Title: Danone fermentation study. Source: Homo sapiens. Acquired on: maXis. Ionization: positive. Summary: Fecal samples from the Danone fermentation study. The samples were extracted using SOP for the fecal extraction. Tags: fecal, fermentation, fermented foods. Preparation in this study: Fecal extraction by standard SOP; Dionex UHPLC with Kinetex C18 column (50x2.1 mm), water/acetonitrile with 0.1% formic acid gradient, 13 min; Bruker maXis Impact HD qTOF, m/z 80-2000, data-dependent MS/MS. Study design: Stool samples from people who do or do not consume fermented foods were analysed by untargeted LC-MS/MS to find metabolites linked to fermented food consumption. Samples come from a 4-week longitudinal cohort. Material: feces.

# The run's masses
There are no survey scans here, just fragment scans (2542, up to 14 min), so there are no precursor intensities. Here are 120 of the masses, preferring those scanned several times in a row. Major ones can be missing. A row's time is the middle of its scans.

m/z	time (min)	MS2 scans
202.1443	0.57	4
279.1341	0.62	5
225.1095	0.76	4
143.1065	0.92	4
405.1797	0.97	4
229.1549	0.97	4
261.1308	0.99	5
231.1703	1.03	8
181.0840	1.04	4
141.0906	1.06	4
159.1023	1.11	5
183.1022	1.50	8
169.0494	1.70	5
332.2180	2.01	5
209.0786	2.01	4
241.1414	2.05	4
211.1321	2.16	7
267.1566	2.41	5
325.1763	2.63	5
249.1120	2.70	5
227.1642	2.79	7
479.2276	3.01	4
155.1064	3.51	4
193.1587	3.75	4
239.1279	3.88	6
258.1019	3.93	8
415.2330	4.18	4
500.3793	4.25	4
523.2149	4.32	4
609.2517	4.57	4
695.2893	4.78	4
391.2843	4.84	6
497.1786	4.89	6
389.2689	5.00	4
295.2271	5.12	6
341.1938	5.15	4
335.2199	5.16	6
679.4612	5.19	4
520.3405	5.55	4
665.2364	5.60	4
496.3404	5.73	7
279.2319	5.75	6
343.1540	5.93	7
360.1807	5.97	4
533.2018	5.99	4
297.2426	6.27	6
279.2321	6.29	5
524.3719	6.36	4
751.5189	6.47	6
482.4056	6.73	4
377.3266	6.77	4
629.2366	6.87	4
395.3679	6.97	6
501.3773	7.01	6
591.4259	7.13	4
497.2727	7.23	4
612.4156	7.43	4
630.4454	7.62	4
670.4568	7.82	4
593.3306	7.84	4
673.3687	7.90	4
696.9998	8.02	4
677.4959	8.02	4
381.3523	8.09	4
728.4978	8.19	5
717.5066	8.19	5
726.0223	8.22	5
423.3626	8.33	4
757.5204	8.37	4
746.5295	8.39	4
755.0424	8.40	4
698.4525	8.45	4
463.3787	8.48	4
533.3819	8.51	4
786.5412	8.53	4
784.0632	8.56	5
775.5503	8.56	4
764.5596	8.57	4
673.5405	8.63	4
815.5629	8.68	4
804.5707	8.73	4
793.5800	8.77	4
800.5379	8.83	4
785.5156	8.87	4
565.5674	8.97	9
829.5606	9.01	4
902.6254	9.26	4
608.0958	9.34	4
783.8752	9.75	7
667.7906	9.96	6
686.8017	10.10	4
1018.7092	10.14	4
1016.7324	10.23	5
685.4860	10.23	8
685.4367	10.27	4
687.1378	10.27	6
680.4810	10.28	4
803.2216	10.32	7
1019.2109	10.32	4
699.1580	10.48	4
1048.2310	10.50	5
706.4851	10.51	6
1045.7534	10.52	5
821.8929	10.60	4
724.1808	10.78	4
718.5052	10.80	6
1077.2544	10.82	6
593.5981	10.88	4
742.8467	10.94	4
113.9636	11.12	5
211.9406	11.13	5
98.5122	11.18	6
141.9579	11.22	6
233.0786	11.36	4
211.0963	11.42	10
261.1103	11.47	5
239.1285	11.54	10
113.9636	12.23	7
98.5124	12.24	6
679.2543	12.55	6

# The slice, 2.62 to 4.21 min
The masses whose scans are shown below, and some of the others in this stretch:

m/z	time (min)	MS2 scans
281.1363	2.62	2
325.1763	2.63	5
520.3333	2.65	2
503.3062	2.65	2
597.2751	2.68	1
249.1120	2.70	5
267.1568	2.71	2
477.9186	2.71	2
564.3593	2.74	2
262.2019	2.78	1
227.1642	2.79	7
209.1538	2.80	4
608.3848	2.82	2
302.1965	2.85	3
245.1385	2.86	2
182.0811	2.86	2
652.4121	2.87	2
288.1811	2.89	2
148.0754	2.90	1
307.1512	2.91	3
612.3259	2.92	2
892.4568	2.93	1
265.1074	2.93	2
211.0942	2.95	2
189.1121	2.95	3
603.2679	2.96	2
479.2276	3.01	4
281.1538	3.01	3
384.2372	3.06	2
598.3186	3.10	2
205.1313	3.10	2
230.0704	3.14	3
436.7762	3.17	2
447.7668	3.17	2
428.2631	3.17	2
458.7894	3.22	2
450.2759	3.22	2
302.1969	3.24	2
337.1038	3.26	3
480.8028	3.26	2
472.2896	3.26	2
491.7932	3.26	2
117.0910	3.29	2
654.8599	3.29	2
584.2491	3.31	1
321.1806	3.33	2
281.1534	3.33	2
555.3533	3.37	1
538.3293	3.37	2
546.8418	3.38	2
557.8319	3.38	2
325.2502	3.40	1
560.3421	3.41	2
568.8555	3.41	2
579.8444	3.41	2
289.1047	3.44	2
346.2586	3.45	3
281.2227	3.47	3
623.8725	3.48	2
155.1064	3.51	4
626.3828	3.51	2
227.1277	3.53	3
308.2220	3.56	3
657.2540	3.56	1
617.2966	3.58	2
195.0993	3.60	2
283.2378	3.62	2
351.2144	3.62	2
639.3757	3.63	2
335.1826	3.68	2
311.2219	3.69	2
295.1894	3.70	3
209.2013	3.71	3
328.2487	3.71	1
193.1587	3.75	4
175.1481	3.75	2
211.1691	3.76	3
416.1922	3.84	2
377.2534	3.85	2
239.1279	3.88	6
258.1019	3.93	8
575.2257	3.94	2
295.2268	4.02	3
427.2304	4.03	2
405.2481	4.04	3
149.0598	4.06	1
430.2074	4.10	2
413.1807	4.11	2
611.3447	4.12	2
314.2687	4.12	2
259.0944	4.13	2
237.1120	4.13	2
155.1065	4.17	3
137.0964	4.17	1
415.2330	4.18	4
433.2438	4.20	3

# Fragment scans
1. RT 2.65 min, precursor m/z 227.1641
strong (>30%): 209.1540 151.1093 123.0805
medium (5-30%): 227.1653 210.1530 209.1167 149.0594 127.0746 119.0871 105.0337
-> The ion is C13H23O3+.
Annotated peaks:
105.0337 C7H5O+
123.0805 C8H11O+
127.0746 C7H11O2+
209.1540 C13H21O2+ loss of H2O
227.1653 C13H23O3+ precursor
Possible structures for C13H22O3 [M+H]+ (probability):
CC(=O)CCC1C2(CO)CCC(O2)C1(C)C 6%
2,10-dimethylundecane-3,6,9-trione, CC(C)C(=O)CCC(=O)CCC(=O)C(C)C 5%
other 89%

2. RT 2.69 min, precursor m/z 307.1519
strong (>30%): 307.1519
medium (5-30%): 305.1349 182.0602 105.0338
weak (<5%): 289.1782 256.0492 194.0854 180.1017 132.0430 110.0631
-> Ion formula probably C15H24NaO5+.

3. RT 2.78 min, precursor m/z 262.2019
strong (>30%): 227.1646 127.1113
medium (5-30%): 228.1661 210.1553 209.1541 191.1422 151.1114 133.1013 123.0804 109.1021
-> Ion C13H28NO4+, likely [M+NH4]+ of C13H24O4; structure open.
Annotated peaks:
109.1021 C8H13+
123.0804 C8H11O+
127.1113 C8H15O+
133.1013 C10H13+
151.1114 C10H15O+
191.1422 C13H19O+
209.1541 C13H21O2+ loss of 2 H2O + NH3
227.1646 C13H23O3+ loss of H2O + NH3
Possible structures for C13H24O4 [M+NH4]+ (probability):
CC(=O)CCC(O)C1(C)CCC(C(C)(C)O)O1 11%
other 89%

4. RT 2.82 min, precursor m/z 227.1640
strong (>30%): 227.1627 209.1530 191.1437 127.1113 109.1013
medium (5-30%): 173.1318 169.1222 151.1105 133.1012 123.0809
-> Elutes with scan 3, and the two masses fit one molecule, C13H24O4, as [M+NH4]+ there and [M+H-H2O]+ here. So this ion is probably C13H23O3+.
Annotated peaks:
109.1013 C8H13+
123.0809 C8H11O+
127.1113 C8H15O+
133.1012 C10H13+
169.1222 C10H17O2+ loss of C3H6O
173.1318 C13H17+ loss of 3 H2O
191.1437 C13H19O+ loss of 2 H2O
209.1530 C13H21O2+ loss of H2O
227.1627 C13H23O3+ precursor

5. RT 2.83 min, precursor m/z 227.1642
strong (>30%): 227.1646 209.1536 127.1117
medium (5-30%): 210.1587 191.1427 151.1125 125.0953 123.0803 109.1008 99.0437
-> Comes out with scan 3, and the two masses fit one molecule, C13H24O4, as [M+NH4]+ there and [M+H-H2O]+ here. That would make the ion C13H23O3+.
Annotated peaks:
99.0437 C5H7O2+
109.1008 C8H13+
123.0803 C8H11O+
125.0953 C8H13O+
127.1117 C8H15O+
151.1125 C10H15O+ loss of C3H8O2
191.1427 C13H19O+ loss of 2 H2O
209.1536 C13H21O2+ loss of H2O
227.1646 C13H23O3+ precursor

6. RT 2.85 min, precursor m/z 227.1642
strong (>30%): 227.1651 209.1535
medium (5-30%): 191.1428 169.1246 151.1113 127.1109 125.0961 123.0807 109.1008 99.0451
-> Appears at about the same time as scan 3, and the two masses fit one molecule, C13H24O4, as [M+NH4]+ there and [M+H-H2O]+ here. The ion is then C13H23O3+.
Annotated peaks:
109.1008 C8H13+
123.0807 C8H11O+
125.0961 C8H13O+
127.1109 C8H15O+
151.1113 C10H15O+ loss of C3H8O2
191.1428 C13H19O+ loss of 2 H2O
209.1535 C13H21O2+ loss of H2O
227.1651 C13H23O3+ precursor
Possible structures for C13H22O3 [M+H]+ (probability):
6,6-dimethyl-2,5,10-undecanetrione, CC(=O)CCCC(C)(C)C(=O)CCC(C)=O 19%
other 81%

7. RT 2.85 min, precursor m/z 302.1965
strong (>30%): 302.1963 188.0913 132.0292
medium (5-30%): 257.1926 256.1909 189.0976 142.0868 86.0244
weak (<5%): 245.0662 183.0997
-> Ion C15H28NO5+, likely [M+H]+ of C15H27NO5; structure open. Likely class: Carboxylic acids and derivatives.
Annotated peaks:
86.0244 C3H4NO2+
132.0292 C4H6NO4+
142.0868 C7H12NO2+
188.0913 C8H14NO4+
256.1909 C14H26NO3+ loss of CH2O2
302.1963 C15H28NO5+ precursor

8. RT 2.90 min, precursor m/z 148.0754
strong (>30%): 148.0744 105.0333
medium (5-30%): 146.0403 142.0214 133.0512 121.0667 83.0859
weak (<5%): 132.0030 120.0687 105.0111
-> Ion C9H10NO+, likely [M+H]+ of C9H9NO; structure open.
Annotated peaks:
105.0333 C7H5O+ loss of C2H5N
133.0512 C8H7NO+•
148.0744 C9H10NO+ precursor

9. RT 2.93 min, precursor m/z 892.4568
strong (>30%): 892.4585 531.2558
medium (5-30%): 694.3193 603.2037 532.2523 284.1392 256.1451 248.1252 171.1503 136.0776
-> Ion C44H62N9O11+, likely [M+H]+ of C44H61N9O11; structure open.
Annotated peaks:
248.1252 C10H14N7O+
256.1451 C15H18N3O+
284.1392 C16H18N3O2+
603.2037 C26H31N6O11+
892.4585 C44H62N9O11+ precursor
Possible structures for C44H61N9O11 [M+H]+ (probability):
CC(C)C(N)C(=O)NC(C(=O)NC(Cc1ccc(O)cc1)C(=O)N1CCCC1C(=O)NC(Cc1c[nH]c2ccccc12)C(=O)NC(C(=O)NC(CCC(N)=O)C(=O)O)C(C)O)C(C)C 38%
CC(C)C(N)C(=O)NC(C(=O)NC(Cc1ccc(O)cc1)C(=O)N1CCCC1C(=O)NC(Cc1c[nH]c2ccccc12)C(=O)NC(C(=O)NC(CCC(=O)O)C(N)=O)C(C)O)C(C)C (in silico) 5%
other 57%

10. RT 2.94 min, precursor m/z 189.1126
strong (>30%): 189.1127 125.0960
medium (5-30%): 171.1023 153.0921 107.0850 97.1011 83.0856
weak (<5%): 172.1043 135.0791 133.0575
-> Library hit: Azelaic acid; C9H16O4; [M+H]+; O=C(O)CCCCCCCC(=O)O. In shorthand, FA 9:1;O2. A positional isomer or stereoisomer could give the same spectrum.
Annotated peaks:
83.0856 C6H11+
97.1011 C7H13+ loss of C2H4O4
107.0850 C8H11+
125.0960 C8H13O+ loss of CH2O2 + H2O
171.1023 C9H15O3+ loss of H2O
189.1127 C9H17O4+ precursor

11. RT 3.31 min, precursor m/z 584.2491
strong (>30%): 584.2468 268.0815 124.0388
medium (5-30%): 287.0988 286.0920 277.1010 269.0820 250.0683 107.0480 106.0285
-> Ion C31H38NO10+, likely [M+H]+ of C31H37NO10; structure open.
Annotated peaks:
106.0285 C6H4NO+
124.0388 C6H6NO2+
268.0815 C12H14NO6+
277.1010 C22H13+
286.0920 C12H16NO7+
584.2468 C31H38NO10+ precursor
Possible structures for C31H37NO10 [M+H]+ (probability):
O=C(OCC1OC(OC(CCc2ccc(O)cc2)CC(O)CCc2ccc(O)cc2)C(O)C(O)C1O)c1cccnc1 (in silico) 20%
other 80%

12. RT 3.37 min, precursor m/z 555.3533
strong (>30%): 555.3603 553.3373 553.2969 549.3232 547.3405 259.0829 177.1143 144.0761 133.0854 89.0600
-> Small ions: 144.0761 C5H10N3O2+, 89.0600 C4H9O2+.

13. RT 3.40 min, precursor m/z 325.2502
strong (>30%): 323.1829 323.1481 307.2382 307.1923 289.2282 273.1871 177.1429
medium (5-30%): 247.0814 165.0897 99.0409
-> Neutral losses: 2 H2O to 289.2282.

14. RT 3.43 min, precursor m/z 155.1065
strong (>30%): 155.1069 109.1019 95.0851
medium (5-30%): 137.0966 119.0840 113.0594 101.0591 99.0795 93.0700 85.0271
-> Ion C9H15O2+, likely [M+H]+ of C9H14O2; structure open. A better scan would help confirm this.
Annotated peaks:
93.0700 C7H9+ loss of C2H6O2
95.0851 C7H11+ loss of C2H4O2
99.0795 C6H11O+ loss of C3H4O
101.0591 C5H9O2+ loss of C4H6
109.1019 C8H13+ loss of CH2O2
113.0594 C6H9O2+ loss of C3H6
137.0966 C9H13O+ loss of H2O
155.1069 C9H15O2+ precursor
Possible structures for C9H14O2 [M+H]+ (probability):
Octahydrocoumarin, trans-(-)-, O=C1CCC2CCCCC2O1 30%
5-pent-1-enyloxolan-2-one, CCCC=CC1CCC(=O)O1 16%
5-(3-methylbut-1-enyl)oxolan-2-one, CC(C)C=CC1CCC(=O)O1 4%
5-(2,2-dimethylcyclopropyl)oxolan-2-one, CC1(C)CC1C1CCC(=O)O1 3%
other 47%

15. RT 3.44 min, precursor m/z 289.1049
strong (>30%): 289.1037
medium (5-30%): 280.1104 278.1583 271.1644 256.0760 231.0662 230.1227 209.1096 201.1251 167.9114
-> Ion formula probably C14H18NaO5+. A better scan would help confirm this.

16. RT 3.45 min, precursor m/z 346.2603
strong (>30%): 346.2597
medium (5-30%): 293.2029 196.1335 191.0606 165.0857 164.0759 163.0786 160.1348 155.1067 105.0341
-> Ion formula probably C18H36NO5+. A better scan would help confirm this.

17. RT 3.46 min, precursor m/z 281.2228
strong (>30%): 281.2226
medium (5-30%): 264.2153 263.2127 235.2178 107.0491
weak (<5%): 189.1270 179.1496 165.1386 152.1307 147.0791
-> The ion is C16H29N2O2+. A better scan would help confirm this.
Annotated peaks:
107.0491 C7H7O+
165.1386 C10H17N2+
189.1270 C13H17O+
263.2127 C16H27N2O+ loss of H2O
281.2226 C16H29N2O2+ precursor

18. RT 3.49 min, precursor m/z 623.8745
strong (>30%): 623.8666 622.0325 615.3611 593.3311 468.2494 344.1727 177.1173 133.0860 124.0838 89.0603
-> Small ions: 133.0860 C6H13O3+, 89.0603 C4H9O2+.

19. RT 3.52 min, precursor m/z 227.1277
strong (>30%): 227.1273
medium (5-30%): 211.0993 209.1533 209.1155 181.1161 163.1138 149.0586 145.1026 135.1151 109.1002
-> Ion formula probably C12H19O4+.

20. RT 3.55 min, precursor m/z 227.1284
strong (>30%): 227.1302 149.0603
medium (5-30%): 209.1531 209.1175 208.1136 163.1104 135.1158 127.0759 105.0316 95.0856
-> Neutral losses: H2O to 209.1175, C5H8O4 to 95.0856. Small ions: 127.0759 C7H11O2+, 95.0856 C7H11+. Tentative formulas, best first: C12H19O4+, score 0.14.

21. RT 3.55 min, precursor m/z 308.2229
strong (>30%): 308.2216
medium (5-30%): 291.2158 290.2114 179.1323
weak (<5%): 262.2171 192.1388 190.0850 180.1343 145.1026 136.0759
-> Ion C18H30NO3+, likely [M+H]+ of C18H29NO3; structure open. A better scan would help confirm this.
Annotated peaks:
136.0759 C8H10NO+
192.1388 C12H18NO+
262.2171 C17H28NO+ loss of CH2O2
290.2114 C18H28NO2+ loss of H2O
308.2216 C18H30NO3+ precursor
Possible structures for C18H29NO3 [M+H]+ (probability):
O=C(O)CC1(CN2CC3(CCCCC3)CC2=O)CCCCC1 34%
other 66%

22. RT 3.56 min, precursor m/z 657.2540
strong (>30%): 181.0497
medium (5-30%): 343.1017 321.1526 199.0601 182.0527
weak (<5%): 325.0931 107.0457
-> Ion C34H41O13+, likely [M+H]+ of C34H40O13; structure open.
Annotated peaks:
181.0497 C9H9O4+
199.0601 C9H11O5+
343.1017 C15H19O9+
Possible structures for C34H40O13 [M+H]+ (probability):
COc1cc(C(=O)OCC2OC(OC(CCc3ccc(O)cc3)CC(=O)CCc3ccc(O)cc3)C(O)C(O)C2O)cc(OC)c1O (in silico) 12%
other 88%

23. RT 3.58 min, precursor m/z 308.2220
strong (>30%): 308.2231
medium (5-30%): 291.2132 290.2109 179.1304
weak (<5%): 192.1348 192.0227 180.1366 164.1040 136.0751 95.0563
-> Ion C18H30NO3+, likely [M+H]+ of C18H29NO3; structure open.
Annotated peaks:
136.0751 C8H10NO+
179.1304 C11H17NO+•
290.2109 C18H28NO2+ loss of H2O
308.2231 C18H30NO3+ precursor
Possible structures for C18H29NO3 [M+H]+ (probability):
O=C(O)CC1(CN2CC3(CCCCC3)CC2=O)CCCCC1 21%
CC(=O)CCCCCCCCCCc1c(O)ccc(C)[n+]1[O-] 5%
other 74%

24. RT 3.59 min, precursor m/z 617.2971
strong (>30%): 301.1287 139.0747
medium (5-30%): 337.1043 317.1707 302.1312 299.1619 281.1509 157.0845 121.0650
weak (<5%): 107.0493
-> Ion formula probably C33H45O11+. A better scan would help confirm this.
Annotated peaks:
107.0493 C7H7O+
121.0650 C8H9O+
139.0747 C8H11O2+
301.1287 C14H21O7+

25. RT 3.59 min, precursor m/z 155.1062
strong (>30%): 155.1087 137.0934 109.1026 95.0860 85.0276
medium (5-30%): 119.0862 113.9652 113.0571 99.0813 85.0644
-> Neutral losses: 2 H2O to 119.0862, C2H4O2 to 95.0860. Small ions: 95.0860 C7H11+.

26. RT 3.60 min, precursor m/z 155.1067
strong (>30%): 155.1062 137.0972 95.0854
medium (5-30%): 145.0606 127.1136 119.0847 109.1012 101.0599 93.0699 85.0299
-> Ion C9H15O2+, likely [M+H]+ of C9H14O2; structure open. Likely class: Lactones. A better scan would help confirm this.
Annotated peaks:
93.0699 C7H9+ loss of C2H6O2
95.0854 C7H11+ loss of C2H4O2
101.0599 C5H9O2+ loss of C4H6
109.1012 C8H13+ loss of CH2O2
119.0847 C9H11+ loss of 2 H2O
155.1062 C9H15O2+ precursor
Possible structures for C9H14O2 [M+H]+ (probability):
Octahydrocoumarin, trans-(-)-, O=C1CCC2CCCCC2O1 30%
5-pent-1-enyloxolan-2-one, CCCC=CC1CCC(=O)O1 16%
5-(3-methylbut-1-enyl)oxolan-2-one, CC(C)C=CC1CCC(=O)O1 4%
5-(2,2-dimethylcyclopropyl)oxolan-2-one, CC1(C)CC1C1CCC(=O)O1 3%
other 47%

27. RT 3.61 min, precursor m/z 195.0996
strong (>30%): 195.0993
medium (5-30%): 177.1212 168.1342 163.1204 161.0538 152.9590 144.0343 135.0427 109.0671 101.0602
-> Ion formula probably C9H16NaO3+. A better scan would help confirm this.

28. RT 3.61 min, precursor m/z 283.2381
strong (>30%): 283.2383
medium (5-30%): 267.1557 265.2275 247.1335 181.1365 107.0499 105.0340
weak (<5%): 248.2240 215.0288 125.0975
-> Ion formula probably C16H31N2O2+. A better scan would help confirm this.

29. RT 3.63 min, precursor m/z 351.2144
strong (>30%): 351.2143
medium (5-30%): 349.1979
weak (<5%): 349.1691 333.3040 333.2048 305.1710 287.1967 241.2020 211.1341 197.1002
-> Ion formula probably C18H32NaO5+. A better scan would help confirm this.

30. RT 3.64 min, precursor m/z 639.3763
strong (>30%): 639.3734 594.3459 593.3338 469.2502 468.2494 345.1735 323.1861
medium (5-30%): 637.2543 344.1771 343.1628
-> Ion C35H51N4O7+, likely [M+H]+ of C35H50N4O7; structure open. Likely class: Tetrapyrroles and derivatives. A better scan would help confirm this.
Annotated peaks:
343.1628 C16H25NO7+•
344.1771 C24H24O2+•
345.1735 C23H23NO2+•
468.2494 C26H34N3O5+
593.3338 C33H45N4O6+ loss of C2H6O
639.3734 C35H51N4O7+ precursor

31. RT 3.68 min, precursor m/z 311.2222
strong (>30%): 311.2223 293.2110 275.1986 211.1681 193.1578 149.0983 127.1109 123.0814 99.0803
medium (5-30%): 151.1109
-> The ion is C18H31O4+.

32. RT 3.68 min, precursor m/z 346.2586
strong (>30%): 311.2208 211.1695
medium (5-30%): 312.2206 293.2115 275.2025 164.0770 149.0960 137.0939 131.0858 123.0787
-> Ion formula probably C18H36NO5+.
Annotated peaks:
131.0858 C10H11+
149.0960 C10H13O+
211.1695 C13H23O2+
293.2115 C18H29O3+ loss of 2 H2O + NH3
311.2208 C18H31O4+ loss of H2O + NH3

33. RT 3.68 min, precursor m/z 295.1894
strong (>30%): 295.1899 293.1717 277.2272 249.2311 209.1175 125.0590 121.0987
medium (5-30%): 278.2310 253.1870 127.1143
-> Ion formula probably C17H27O4+.

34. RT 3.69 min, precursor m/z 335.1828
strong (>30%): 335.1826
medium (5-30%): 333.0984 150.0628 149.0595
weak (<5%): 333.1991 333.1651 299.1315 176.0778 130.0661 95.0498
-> Ion formula probably C17H28NaO5+. This ion alone may not settle the call.

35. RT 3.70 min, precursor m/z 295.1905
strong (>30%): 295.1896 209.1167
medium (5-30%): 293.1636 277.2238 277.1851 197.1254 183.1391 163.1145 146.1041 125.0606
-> The ion is C17H27O4+.

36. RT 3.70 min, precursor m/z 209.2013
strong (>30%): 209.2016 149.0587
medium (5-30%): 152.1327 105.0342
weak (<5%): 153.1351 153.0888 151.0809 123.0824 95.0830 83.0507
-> Ion formula probably C13H25N2+. A better scan would help confirm this.

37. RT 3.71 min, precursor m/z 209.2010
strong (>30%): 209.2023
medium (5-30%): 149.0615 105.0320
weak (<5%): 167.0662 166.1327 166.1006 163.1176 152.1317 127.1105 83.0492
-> Ion formula probably C13H25N2+. A better scan would help confirm this.

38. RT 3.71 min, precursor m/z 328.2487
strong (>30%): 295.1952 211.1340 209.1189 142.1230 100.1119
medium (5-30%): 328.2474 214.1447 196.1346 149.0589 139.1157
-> Small ions: 142.1230 C8H16NO+, 100.1119 C6H14N+.

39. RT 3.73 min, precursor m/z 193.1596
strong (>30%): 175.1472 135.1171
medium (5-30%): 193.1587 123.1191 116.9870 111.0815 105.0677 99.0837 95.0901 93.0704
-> Small ions: 135.1171 C10H15+, 93.0704 C7H9+.

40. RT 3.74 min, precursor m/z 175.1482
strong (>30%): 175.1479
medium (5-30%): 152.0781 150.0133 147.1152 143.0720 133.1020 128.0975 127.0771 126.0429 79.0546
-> The ion is C13H19+. This ion alone may not settle the call. Much of the strong signal is not assigned to this ion.

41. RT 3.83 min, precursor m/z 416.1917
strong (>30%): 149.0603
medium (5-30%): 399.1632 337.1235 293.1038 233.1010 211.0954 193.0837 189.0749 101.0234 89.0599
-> Ion C19H30NO9+, likely [M+NH4]+ of C19H26O9; structure open. Likely class: Benzene and substituted derivatives.
Annotated peaks:
89.0599 C4H9O2+
101.0234 C4H5O3+
149.0603 C9H9O2+
189.0749 C8H13O5+
211.0954 C11H15O4+
233.1010 C10H17O6+
399.1632 C19H27O9+ loss of NH3
Possible structures for C19H26O9 [M+NH4]+ (probability):
O=C(CCC(=O)OCCOCCOC(=O)c1ccccc1)OCCOCCO (in silico) 21%
other 79%

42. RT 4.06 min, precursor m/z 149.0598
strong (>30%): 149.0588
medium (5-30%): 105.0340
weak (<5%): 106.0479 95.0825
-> The ion is C9H9O2+.
Annotated peaks:
105.0340 C7H5O+ loss of C2H4O
149.0588 C9H9O2+ precursor
Possible structures (probability):
Cinnamic acid, O=C(O)C=Cc1ccccc1 as [M+H]+ 12%
Vinyl benzoate, C=COC(=O)c1ccccc1 as [M+H]+ 8%
2-Hydroxyethyl benzoate, O=C(OCCO)c1ccccc1 as [M+H-H2O]+ 5%
2-phenyl-1,3-dioxolan-2-ol, OC1(c2ccccc2)OCCO1 as [M+H-H2O]+ 3%
other 72%

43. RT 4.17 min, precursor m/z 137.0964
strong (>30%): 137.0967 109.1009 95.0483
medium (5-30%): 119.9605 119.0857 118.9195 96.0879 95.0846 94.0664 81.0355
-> The ion is C9H13O+.
Annotated peaks:
95.0483 C6H7O+ loss of C3H6
95.0846 C7H11+ loss of C2H2O
109.1009 C8H13+ loss of CO
119.0857 C9H11+ loss of H2O
137.0967 C9H13O+ precursor

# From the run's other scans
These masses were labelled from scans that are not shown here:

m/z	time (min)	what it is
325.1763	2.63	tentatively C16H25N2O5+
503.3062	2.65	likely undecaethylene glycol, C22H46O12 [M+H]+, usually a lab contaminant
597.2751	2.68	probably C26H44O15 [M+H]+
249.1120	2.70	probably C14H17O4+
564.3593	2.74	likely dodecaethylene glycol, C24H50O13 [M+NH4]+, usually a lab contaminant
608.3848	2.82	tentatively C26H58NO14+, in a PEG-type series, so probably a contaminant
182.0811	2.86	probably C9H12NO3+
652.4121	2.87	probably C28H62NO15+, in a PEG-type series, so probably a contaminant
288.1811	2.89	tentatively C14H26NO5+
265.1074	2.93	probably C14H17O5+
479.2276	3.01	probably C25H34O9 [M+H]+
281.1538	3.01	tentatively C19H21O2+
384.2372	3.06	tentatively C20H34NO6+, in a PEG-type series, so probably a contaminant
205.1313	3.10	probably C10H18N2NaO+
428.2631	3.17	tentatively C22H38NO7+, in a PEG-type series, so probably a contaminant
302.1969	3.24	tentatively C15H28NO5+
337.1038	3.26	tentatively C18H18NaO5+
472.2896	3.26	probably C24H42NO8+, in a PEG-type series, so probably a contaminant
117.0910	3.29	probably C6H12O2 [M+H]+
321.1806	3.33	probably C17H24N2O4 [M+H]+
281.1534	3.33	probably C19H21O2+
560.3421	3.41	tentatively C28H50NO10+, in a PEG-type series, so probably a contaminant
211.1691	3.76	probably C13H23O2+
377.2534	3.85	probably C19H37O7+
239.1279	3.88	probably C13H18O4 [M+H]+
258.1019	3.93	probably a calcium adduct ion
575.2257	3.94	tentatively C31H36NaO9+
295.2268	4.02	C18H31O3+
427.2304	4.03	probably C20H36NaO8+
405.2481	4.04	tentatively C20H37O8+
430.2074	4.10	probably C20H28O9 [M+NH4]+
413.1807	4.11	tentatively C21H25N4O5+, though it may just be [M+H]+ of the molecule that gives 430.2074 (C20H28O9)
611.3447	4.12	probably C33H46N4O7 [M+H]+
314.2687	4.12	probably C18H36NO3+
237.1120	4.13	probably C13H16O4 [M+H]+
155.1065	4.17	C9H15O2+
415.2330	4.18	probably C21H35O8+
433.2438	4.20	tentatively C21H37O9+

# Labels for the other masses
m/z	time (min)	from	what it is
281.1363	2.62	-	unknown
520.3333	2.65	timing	probably [M+NH4]+ of the molecule that gives 503.3062 (likely undecaethylene glycol), usually a lab contaminant
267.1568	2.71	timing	probably [M+Na]+ of the molecule that gives 262.2019 (C13H24O4)
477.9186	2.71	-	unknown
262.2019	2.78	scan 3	probably C13H24O4 [M+NH4]+
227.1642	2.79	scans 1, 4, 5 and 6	probably C13H22O3 [M+H]+
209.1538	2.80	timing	probably [M+H-H2O]+ of the molecule that gives 227.1642 (C13H22O3)
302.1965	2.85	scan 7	probably C15H27NO5 [M+H]+
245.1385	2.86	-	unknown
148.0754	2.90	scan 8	probably C9H9NO [M+H]+
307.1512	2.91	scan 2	tentatively C15H24NaO5+
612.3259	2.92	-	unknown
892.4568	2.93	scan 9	probably C44H61N9O11 [M+H]+
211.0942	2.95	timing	probably [M+Na]+ of the molecule that gives 189.1121 (putatively Azelaic acid)
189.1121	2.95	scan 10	putatively Azelaic acid, C9H16O4 [M+H]+
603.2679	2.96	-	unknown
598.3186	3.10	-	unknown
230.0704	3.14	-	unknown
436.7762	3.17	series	probably an ethoxylated polymer, one of a series 44.026 Da apart in neutral mass
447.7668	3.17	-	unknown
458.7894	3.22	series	probably an ethoxylated polymer, one of a series 44.026 Da apart in neutral mass
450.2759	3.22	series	probably an ethoxylated polymer, one of a series 44.026 Da apart in neutral mass
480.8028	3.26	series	probably an ethoxylated polymer, one of a series 44.026 Da apart in neutral mass
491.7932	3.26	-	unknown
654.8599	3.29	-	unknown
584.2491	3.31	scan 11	probably C31H37NO10 [M+H]+
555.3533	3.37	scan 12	unknown
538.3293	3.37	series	probably an ethoxylated polymer, one of a series 44.026 Da apart in neutral mass
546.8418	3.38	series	probably an ethoxylated polymer, one of a series 44.026 Da apart in neutral mass
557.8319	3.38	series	probably an ethoxylated polymer, one of a series 44.026 Da apart in neutral mass
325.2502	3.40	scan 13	unknown
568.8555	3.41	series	probably an ethoxylated polymer, one of a series 44.026 Da apart in neutral mass
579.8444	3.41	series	probably an ethoxylated polymer, one of a series 44.026 Da apart in neutral mass
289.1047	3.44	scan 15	tentatively C14H18NaO5+
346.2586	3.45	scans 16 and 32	tentatively C18H36NO5+
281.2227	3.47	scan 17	probably C16H29N2O2+
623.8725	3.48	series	probably an ethoxylated polymer, one of a series 44.026 Da apart in neutral mass
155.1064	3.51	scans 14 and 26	probably C9H14O2 [M+H]+
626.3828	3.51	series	probably an ethoxylated polymer, one of a series 44.026 Da apart in neutral mass
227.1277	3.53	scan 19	tentatively C12H19O4+
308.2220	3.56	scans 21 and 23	probably C18H29NO3 [M+H]+
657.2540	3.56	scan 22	probably C34H40O13 [M+H]+
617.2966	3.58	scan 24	tentatively C33H45O11+
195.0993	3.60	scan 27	tentatively C9H16NaO3+
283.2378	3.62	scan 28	tentatively C16H31N2O2+
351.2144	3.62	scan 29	tentatively C18H32NaO5+
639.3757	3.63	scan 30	probably C35H50N4O7 [M+H]+
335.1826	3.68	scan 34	tentatively C17H28NaO5+
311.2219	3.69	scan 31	probably C18H31O4+
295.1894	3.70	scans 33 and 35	tentatively C17H27O4+
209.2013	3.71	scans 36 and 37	tentatively C13H25N2+
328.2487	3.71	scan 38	unknown
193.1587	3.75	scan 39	unknown
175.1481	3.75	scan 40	probably C13H19+ (the spectrum may be mixed)
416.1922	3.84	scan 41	probably C19H26O9 [M+NH4]+
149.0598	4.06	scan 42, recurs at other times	C9H9O2+ (perhaps background, or a peak's tail)
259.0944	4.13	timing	probably [M+Na]+ of the molecule that gives 237.1120 (C13H16O4)
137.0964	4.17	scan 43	C9H13O+

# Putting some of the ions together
- At 2.65 min, 2 masses probably come from one molecule, likely undecaethylene glycol (C22H46O12), usually a lab contaminant: 503.3062 [M+H]+ and 520.3333 [M+NH4]+.
- At 2.78 min, 2 masses probably come from one molecule, C13H24O4: 262.2019 [M+NH4]+ and 267.1568 [M+Na]+.
- At 2.79 min, 2 masses probably come from one molecule, C13H22O3: 227.1642 [M+H]+ and 209.1538 [M+H-H2O]+.
- At 2.95 min, 2 masses probably come from one molecule, putatively Azelaic acid (C9H16O4): 189.1121 [M+H]+ and 211.0942 [M+Na]+.
- At 4.13 min, 2 masses probably come from one molecule, C13H16O4: 237.1120 [M+H]+ and 259.0944 [M+Na]+.